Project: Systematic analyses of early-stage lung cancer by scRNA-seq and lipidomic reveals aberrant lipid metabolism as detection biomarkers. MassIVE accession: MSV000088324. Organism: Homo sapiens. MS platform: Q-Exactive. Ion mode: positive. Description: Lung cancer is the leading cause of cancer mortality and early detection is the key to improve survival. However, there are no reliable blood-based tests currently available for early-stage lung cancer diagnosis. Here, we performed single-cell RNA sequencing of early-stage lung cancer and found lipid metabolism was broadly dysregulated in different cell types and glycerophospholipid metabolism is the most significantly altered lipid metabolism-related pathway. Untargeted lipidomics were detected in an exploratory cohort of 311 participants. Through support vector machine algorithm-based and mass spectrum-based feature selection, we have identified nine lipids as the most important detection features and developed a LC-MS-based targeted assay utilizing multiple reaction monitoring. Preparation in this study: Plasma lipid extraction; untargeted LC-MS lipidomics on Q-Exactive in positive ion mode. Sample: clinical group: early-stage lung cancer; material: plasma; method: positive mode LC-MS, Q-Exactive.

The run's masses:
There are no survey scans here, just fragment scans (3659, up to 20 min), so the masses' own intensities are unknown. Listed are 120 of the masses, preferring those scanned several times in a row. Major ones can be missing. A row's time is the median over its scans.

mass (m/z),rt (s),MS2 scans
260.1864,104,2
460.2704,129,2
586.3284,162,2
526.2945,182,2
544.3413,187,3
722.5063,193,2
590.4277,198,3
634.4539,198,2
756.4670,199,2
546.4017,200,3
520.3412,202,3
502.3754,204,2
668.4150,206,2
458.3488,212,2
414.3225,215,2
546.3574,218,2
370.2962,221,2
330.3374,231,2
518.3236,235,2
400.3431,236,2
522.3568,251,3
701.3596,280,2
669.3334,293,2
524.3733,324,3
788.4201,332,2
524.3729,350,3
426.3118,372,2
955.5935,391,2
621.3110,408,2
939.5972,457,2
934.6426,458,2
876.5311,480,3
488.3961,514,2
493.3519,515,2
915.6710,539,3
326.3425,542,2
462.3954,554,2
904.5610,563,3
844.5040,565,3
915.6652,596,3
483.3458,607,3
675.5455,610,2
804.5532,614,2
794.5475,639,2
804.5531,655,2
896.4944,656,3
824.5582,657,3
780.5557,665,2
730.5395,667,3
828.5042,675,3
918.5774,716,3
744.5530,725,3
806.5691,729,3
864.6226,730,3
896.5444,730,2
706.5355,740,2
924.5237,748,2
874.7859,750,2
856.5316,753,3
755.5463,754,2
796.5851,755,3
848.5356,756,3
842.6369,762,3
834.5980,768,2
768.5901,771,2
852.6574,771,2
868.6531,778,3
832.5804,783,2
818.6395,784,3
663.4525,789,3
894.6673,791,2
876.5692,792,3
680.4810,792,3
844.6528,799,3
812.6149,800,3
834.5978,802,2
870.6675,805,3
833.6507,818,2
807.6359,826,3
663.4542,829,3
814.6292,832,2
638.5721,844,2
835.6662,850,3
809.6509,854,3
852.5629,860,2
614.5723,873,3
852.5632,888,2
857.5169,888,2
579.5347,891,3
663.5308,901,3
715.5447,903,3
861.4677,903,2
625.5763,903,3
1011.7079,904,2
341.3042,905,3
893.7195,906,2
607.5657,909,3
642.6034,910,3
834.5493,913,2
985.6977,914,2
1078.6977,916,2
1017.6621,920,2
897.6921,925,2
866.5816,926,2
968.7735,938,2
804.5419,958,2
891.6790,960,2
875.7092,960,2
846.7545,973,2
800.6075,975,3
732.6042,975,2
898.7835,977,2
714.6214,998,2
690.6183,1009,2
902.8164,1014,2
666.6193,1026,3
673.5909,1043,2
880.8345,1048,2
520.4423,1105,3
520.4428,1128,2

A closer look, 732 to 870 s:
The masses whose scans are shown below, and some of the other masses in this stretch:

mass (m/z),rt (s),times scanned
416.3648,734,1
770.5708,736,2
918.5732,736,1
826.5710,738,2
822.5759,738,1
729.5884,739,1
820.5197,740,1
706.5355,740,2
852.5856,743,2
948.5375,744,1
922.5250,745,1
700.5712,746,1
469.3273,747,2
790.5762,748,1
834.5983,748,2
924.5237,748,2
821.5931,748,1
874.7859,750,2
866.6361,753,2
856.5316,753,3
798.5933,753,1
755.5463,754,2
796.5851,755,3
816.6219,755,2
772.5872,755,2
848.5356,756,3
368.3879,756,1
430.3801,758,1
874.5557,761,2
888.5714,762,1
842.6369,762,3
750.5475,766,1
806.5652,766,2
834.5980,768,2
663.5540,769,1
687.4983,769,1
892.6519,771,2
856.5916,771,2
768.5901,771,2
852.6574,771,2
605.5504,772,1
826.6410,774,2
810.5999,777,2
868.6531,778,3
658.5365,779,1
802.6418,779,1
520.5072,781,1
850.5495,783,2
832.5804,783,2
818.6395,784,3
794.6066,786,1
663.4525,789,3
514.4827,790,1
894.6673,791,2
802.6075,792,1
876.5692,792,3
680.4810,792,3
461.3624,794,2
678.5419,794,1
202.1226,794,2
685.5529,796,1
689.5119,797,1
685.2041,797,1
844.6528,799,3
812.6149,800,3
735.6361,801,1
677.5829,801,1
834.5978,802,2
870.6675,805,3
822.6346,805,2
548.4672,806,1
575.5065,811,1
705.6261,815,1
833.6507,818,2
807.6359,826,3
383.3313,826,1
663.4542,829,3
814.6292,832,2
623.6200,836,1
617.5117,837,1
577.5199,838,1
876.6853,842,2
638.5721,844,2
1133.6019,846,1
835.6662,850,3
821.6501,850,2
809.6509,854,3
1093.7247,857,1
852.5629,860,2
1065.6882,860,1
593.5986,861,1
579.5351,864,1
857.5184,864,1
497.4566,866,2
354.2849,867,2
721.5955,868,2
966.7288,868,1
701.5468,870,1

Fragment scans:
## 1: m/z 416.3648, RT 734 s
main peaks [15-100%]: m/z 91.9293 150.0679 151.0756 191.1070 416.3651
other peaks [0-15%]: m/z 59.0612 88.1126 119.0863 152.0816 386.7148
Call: Ranked ion formulas (unconfirmed): C26H46N3O+, score 0.73. The first would be C26H45N3O as [M+H]+. Assuming C26H46N3O+: assigned ions: 150.0679 C7H8N3O+, 88.1126 C5H14N+, 59.0612 C2H7N2+. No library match.

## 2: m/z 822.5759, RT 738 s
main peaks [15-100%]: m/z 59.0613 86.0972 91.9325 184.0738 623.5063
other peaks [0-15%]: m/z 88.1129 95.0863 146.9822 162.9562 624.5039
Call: Small ions: 95.0863 C7H11+, 88.1129 C5H14N+, 86.0972 C5H12N+, 59.0613 C2H7N2+. No formula scored well. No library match.

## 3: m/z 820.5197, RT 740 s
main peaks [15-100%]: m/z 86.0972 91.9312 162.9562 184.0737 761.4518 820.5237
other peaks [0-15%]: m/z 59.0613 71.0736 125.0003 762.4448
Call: Losses from the precursor: C3H9N to 761.4518. Small ions: 86.0972 C5H12N+. No formula scored well. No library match.

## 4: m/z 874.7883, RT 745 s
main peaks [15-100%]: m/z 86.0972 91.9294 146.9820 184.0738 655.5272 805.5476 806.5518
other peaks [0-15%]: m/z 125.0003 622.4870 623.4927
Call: Small ions: 86.0972 C5H12N+. No formula scored well. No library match.

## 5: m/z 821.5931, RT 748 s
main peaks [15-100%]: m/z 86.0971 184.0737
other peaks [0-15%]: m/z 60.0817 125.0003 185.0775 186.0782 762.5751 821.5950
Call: Best ion formula, uncertain: C47H83NO8P+.

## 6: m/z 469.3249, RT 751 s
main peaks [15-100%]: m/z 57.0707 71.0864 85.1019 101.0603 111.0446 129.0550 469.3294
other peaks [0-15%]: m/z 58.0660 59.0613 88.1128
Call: Small ions: 88.1128 C5H14N+, 85.1019 C6H13+, 71.0864 C5H11+, 59.0613 C2H7N2+, 58.0660 C3H8N+, 57.0707 C4H9+. No formula scored well. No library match.

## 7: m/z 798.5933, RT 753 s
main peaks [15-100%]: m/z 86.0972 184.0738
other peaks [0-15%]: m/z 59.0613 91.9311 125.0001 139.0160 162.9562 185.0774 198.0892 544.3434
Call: Best ion formula, uncertain: C45H83NO8P+.

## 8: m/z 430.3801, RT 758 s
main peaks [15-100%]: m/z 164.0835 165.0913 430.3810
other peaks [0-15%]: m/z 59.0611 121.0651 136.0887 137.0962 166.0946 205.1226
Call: Ranked ion formulas (unconfirmed): C27H48N3O+, score 0.68. The first would be C27H47N3O as [M+H]+. Assuming C27H48N3O+: assigned ions: 164.0835 C8H10N3O+, 136.0887 C7H10N3+. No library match.

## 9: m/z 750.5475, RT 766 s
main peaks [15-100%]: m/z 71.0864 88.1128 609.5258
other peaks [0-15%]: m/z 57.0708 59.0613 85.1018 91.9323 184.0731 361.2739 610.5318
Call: Best ion formula, uncertain: C43H77NO7P+. This scan alone may not settle the call. Confidence 0.71.
Peak formulas, by exact mass: 57.0708 C4H9+; 71.0864 C5H11+; 85.1018 C6H13+; 88.1128 C5H14N+; 184.0731 C5H15NO4P+; 361.2739 C23H37O3+

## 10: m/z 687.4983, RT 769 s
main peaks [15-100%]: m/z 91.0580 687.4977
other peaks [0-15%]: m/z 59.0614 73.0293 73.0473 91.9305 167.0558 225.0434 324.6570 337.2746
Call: Ion formula C43H68NaO5+; adduct and structure open. Another ion of the same compound would help confirm this.

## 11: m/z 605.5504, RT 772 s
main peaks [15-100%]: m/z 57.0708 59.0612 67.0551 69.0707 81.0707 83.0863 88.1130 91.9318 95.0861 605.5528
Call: Best ion formula, uncertain: C39H73O4+. Confidence 0.83. Class: Glycerolipids.
Peak formulas, by exact mass: 57.0708 C4H9+; 67.0551 C5H7+; 69.0707 C5H9+; 81.0707 C6H9+; 83.0863 C6H11+; 95.0861 C7H11+; 605.5528 precursor

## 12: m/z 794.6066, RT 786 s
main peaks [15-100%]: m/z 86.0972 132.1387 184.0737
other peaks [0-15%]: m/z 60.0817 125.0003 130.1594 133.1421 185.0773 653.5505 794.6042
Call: Likely formula C46H84NO7P ([M+H]+, ion C46H85NO7P+). Confidence 0.93.
Peak formulas, by exact mass: 86.0972 C5H12N+; 125.0003 C2H6O4P+; 130.1594 C8H20N+; 132.1387 C7H18NO+; 184.0737 C5H15NO4P+; 794.6042 precursor

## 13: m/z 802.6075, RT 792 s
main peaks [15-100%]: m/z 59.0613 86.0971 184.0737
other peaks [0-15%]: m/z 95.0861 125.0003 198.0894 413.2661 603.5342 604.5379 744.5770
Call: Small ions: 86.0971 C5H12N+, 59.0613 C2H7N2+. No formula scored well. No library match.

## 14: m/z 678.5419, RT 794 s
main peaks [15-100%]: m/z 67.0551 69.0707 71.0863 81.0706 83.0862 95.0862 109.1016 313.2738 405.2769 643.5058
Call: Losses from the precursor: H2O + NH3 to 643.5058. Small ions: 109.1016 C8H13+, 95.0862 C7H11+, 83.0862 C6H11+, 81.0706 C6H9+, 71.0863 C5H11+, 69.0707 C5H9+, 67.0551 C5H7+. No formula scored well. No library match.

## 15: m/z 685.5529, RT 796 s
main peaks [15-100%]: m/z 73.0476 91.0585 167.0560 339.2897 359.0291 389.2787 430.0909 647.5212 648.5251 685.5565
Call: No formula scored well. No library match.

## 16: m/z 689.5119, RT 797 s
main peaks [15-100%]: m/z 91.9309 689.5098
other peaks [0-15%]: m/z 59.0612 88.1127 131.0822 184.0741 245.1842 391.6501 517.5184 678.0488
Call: Ion formula C43H70NaO5+; adduct and structure open. Another ion of the same compound would help confirm this.

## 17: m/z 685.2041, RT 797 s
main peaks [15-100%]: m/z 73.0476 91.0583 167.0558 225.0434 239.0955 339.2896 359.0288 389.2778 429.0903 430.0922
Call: Reads as siloxane background ion. This scan alone may not settle the call. Confidence 0.90.

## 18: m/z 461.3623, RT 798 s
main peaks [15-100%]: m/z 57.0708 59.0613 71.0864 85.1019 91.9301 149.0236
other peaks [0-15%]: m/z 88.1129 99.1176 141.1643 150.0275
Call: [M+H]+ of C29H48O4; a weak lead is CC(C)CCCCCCCCOC(=O)c1ccccc1C(=O)OCCCCCCCC(C)C or something close to it. Confidence 0.51.
Peak formulas, by exact mass: 57.0708 C4H9+; 71.0864 C5H11+; 85.1019 C6H13+; 99.1176 C7H15+; 149.0236 C8H5O3+
Candidates for C29H48O4 [M+H]+, with the chance of each: CC(C)CCCCCCCCOC(=O)c1ccccc1C(=O)OCCCCCCCC(C)C: 10%; 1-O-decyl 2-O-undecyl benzene-1,2-dicarboxylate, CCCCCCCCCCCOC(=O)c1ccccc1C(=O)OCCCCCCCCCC: 8%; CC(C)CCCCCCCCCCOC(=O)c1ccccc1C(=O)OCCCCCC(C)C: 5%; 1-O-decyl 2-O-(9-methyldecyl) benzene-1,2-dicarboxylate, CCCCCCCCCCOC(=O)c1ccccc1C(=O)OCCCCCCCCC(C)C: 4%; 2-O-(8-methylnonyl) 1-O-undecyl benzene-1,2-dicarboxylate, CCCCCCCCCCCOC(=O)c1ccccc1C(=O)OCCCCCCCC(C)C: 3%; not listed: 70%

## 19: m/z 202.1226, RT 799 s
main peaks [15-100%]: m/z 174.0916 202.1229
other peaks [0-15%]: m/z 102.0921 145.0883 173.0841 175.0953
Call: Tentatively 6-ethoxy-2,4-dimethylquinoline, CCOc1ccc2nc(C)cc(C)c2c1 (C13H15NO, [M+H]+). Confidence 0.67. Class: Quinolines and derivatives.
Peak formulas, by exact mass: 174.0916 C11H12NO+ loss of C2H4; 202.1229 precursor
Candidates for C13H15NO [M+H]+, with the chance of each: 6-ethoxy-2,4-dimethylquinoline, CCOc1ccc2nc(C)cc(C)c2c1: 67%; not listed: 33%

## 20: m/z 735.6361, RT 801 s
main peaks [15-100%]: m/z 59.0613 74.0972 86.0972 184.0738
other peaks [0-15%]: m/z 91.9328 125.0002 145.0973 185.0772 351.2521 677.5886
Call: Small ions: 145.0973 C6H13N2O2+, 86.0972 C5H12N+, 74.0972 C4H12N+, 59.0613 C2H7N2+. No formula scored well. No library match.

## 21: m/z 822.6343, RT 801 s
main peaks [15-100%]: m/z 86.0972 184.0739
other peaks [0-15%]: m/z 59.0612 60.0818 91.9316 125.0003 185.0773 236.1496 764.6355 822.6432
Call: Likely the lipid PC O-40:5 (C48H88NO7P, [M+H]+). Confidence 0.88.
Peak formulas, by exact mass: 60.0818 C3H10N+; 86.0972 C5H12N+; 125.0003 C2H6O4P+; 184.0739 C5H15NO4P+; 822.6432 precursor

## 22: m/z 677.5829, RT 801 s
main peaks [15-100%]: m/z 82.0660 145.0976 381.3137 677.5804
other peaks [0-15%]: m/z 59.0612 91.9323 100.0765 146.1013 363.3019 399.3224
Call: Best ion formula, uncertain: C41H77N2O5+. Another ion of the same compound would help confirm this. Confidence 0.64.
Peak formulas, by exact mass: 59.0612 C2H7N2+; 82.0660 C5H8N+; 100.0765 C5H10NO+; 145.0976 C6H13N2O2+; 363.3019 C22H39N2O2+; 381.3137 C22H41N2O3+; 399.3224 C22H43N2O4+; 677.5804 precursor

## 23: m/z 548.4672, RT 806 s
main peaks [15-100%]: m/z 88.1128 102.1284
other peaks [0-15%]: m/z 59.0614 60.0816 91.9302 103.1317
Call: Small ions: 102.1284 C6H16N+, 88.1128 C5H14N+, 59.0614 C2H7N2+. No formula scored well. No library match.

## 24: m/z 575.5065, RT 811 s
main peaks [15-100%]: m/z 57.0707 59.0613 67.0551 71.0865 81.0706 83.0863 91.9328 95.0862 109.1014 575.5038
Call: Best ion formula, uncertain: C37H67O4+. The call may need more than this one scan. Confidence 0.55.
Peak formulas, by exact mass: 57.0707 C4H9+; 67.0551 C5H7+; 71.0865 C5H11+; 81.0706 C6H9+; 83.0863 C6H11+; 95.0862 C7H11+; 109.1014 C8H13+; 575.5038 precursor

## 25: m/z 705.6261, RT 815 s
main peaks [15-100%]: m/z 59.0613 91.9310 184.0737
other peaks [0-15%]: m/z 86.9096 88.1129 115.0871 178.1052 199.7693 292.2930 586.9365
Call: Small ions: 115.0871 C5H11N2O+, 88.1129 C5H14N+, 59.0613 C2H7N2+. No formula scored well. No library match.

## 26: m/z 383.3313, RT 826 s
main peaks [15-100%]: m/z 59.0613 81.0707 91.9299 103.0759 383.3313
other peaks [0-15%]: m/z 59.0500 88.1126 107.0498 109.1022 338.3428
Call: Best ion formula, uncertain: C27H43O+. The call may need more than this one scan.

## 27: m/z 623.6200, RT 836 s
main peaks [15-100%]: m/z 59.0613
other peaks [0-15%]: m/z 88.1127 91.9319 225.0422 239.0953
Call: Small ions: 88.1127 C5H14N+, 59.0613 C2H7N2+. Ranked ion formulas (unconfirmed): C43H79N2+, score 0.21. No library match.

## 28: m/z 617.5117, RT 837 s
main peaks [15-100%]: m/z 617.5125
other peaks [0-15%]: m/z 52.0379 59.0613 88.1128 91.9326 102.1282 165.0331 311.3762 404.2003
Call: Ion formula C37H70NaO5+; adduct and structure open. Another ion of the same compound would help confirm this.

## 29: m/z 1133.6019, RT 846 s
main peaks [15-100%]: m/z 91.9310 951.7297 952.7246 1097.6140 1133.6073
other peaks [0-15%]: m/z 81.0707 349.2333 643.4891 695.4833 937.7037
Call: Small ions: 81.0707 C6H9+. No formula scored well. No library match.

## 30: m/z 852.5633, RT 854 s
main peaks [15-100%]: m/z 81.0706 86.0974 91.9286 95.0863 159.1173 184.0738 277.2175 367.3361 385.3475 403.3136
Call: Small ions: 95.0863 C7H11+, 86.0974 C5H12N+, 81.0706 C6H9+. No formula scored well. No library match.

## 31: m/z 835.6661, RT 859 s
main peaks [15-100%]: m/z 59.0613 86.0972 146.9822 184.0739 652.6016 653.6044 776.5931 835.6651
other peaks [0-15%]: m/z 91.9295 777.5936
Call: Likely the lipid SM 42:2;O2 (C47H93N2O6P, [M+Na]+). Confidence 0.89.
Peak formulas, by exact mass: 59.0613 C2H7N2+; 86.0972 C5H12N+; 776.5931 C44H84NNaO6P+ loss of C3H9N; 835.6651 precursor

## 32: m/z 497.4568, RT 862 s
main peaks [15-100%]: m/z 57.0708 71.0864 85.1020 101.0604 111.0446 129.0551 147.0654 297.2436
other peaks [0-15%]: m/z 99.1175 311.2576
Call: Ion formula C31H61O4+; adduct and structure open. Confidence 0.98. Class: Fatty Acyls.
Peak formulas, by exact mass: 57.0708 C4H9+; 71.0864 C5H11+; 85.1020 C6H13+; 99.1175 C7H15+; 101.0604 C5H9O2+; 111.0446 C6H7O2+; 129.0551 C6H9O3+; 147.0654 C6H11O4+; 297.2436 C18H33O3+; 311.2576 C19H35O3+ loss of C12H26O

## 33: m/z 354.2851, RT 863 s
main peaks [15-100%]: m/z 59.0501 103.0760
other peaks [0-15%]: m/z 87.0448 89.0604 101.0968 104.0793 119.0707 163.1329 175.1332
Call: Likely formula C17H36O6 ([M+NH4]+, ion C17H40NO6+). Confidence 0.95. Class: Organooxygen compounds.
Peak formulas, by exact mass: 59.0501 C3H7O+; 87.0448 C4H7O2+; 103.0760 C5H11O2+; 175.1332 C9H19O3+
Candidates for C17H36O6 [M+NH4]+, with the chance of each: CCCCOCCOCCOCOCCOCCOCCCC: 42%; not listed: 58%

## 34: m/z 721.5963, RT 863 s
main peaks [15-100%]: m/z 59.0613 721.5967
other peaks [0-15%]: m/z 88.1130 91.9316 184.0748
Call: Ion formula C42H82NaO7+; adduct and structure open. Another ion of the same compound would help confirm this.

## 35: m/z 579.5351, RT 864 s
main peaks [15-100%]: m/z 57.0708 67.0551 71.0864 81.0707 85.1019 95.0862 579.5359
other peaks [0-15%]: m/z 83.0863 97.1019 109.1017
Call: Ion formula C37H71O4+; adduct and structure open. Confidence 1.00. Class: Glycerolipids.
Peak formulas, by exact mass: 57.0708 C4H9+; 67.0551 C5H7+; 71.0864 C5H11+; 81.0707 C6H9+; 83.0863 C6H11+; 85.1019 C6H13+; 95.0862 C7H11+; 97.1019 C7H13+; 109.1017 C8H13+; 579.5359 precursor

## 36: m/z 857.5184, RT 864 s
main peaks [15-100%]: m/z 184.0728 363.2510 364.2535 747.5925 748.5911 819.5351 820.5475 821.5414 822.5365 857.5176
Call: Losses from the precursor: HCl to 821.5414. No formula scored well. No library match.

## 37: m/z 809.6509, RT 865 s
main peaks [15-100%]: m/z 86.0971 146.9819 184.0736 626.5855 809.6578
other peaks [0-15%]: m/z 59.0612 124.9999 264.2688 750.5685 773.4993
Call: Best ion formula, uncertain: C45H91N2NaO6P+. Confidence 0.58.
Peak formulas, by exact mass: 59.0612 C2H7N2+; 86.0971 C5H12N+; 809.6578 precursor

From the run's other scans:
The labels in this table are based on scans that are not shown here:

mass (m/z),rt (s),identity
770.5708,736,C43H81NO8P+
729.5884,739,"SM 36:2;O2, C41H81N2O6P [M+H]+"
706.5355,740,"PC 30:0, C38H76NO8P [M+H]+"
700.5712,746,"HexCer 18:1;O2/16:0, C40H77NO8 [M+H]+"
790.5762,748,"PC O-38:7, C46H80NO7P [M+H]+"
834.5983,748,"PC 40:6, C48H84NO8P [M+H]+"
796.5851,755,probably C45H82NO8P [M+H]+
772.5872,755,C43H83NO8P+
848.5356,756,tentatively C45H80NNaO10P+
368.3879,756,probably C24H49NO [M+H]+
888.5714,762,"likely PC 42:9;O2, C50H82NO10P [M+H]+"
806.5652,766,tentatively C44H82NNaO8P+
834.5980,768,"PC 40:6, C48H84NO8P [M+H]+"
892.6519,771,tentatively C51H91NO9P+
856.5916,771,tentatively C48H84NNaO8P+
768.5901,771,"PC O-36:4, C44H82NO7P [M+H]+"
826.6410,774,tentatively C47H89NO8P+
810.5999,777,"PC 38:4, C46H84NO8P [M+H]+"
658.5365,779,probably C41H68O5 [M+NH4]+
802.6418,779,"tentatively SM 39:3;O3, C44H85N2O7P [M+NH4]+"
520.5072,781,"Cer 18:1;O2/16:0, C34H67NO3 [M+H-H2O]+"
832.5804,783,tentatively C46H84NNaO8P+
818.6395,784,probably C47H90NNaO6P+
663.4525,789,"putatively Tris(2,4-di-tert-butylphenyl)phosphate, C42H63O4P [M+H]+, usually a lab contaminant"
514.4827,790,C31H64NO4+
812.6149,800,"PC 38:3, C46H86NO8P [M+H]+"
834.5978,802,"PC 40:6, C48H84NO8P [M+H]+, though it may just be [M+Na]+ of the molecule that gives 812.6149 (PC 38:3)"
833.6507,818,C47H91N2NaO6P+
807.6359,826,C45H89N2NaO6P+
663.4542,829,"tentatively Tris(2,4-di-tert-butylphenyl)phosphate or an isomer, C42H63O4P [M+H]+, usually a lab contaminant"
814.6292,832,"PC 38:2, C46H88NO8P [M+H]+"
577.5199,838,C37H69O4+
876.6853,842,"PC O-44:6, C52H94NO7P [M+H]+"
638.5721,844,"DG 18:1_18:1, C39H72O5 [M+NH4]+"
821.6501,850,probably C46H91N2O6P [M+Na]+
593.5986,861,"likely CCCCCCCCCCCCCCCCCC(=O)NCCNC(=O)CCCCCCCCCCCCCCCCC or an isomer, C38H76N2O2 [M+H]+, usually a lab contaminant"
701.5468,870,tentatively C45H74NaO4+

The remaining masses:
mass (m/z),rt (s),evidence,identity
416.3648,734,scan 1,unknown
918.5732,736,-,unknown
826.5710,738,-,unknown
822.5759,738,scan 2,unknown
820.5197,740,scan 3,unknown
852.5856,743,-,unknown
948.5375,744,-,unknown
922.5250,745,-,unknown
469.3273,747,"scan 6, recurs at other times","unknown (perhaps background, or a peak's tail)"
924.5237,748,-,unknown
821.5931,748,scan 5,perhaps an isotope peak of C47H83NO8P+
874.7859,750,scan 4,unknown
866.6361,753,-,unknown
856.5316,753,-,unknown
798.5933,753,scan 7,perhaps an isotope peak of C45H83NO8P+
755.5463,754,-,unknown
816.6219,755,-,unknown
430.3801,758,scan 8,unknown
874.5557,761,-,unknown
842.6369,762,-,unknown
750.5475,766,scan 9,tentatively C43H77NO7P+
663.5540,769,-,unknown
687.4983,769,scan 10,probably C43H68NaO5+
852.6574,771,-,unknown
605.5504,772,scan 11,tentatively C39H73O4+
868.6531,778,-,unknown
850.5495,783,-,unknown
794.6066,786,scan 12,probably C46H84NO7P [M+H]+
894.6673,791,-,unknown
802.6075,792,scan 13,unknown
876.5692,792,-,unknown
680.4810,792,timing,"probably [M+NH4]+ of the molecule that gives 663.4525 (putatively Tris(2,4-di-tert-butylphenyl)phosphate), usually a lab contaminant"
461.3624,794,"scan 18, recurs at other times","tentatively CC(C)CCCCCCCCOC(=O)c1ccccc1C(=O)OCCCCCCCC(C)C or an isomer, C29H48O4 [M+H]+, usually a lab contaminant (perhaps background, or a peak's tail)"
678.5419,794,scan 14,unknown
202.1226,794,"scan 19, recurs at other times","tentatively 6-ethoxy-2,4-dimethylquinoline, C13H15NO [M+H]+ (perhaps background, or a peak's tail)"
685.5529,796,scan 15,unknown
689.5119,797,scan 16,probably C43H70NaO5+
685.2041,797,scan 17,probably a siloxane background ion
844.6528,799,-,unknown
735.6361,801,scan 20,unknown
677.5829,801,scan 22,tentatively C41H77N2O5+
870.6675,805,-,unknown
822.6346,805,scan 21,"likely PC O-40:5, C48H88NO7P [M+H]+"
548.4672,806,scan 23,unknown
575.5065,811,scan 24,tentatively C37H67O4+
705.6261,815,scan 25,unknown
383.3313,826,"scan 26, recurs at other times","tentatively C27H43O+ (perhaps background, or a peak's tail)"
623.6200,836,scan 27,unknown
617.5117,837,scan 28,probably C37H70NaO5+
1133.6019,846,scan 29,unknown
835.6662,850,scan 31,"likely SM 42:2;O2, C47H93N2O6P [M+Na]+"
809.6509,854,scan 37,tentatively C45H91N2NaO6P+
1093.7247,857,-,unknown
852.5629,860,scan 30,unknown
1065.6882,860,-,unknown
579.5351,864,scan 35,C37H71O4+
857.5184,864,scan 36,unknown
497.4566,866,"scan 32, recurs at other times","C31H61O4+ (perhaps background, or a peak's tail)"
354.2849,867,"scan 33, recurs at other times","probably C17H36O6 [M+NH4]+ (perhaps background, or a peak's tail)"
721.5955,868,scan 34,probably C42H82NaO7+
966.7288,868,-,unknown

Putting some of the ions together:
- At 789 s, 2 masses probably come from one molecule, putatively Tris(2,4-di-tert-butylphenyl)phosphate (C42H63O4P), usually a lab contaminant: 663.4525 [M+H]+ and 680.4810 [M+NH4]+.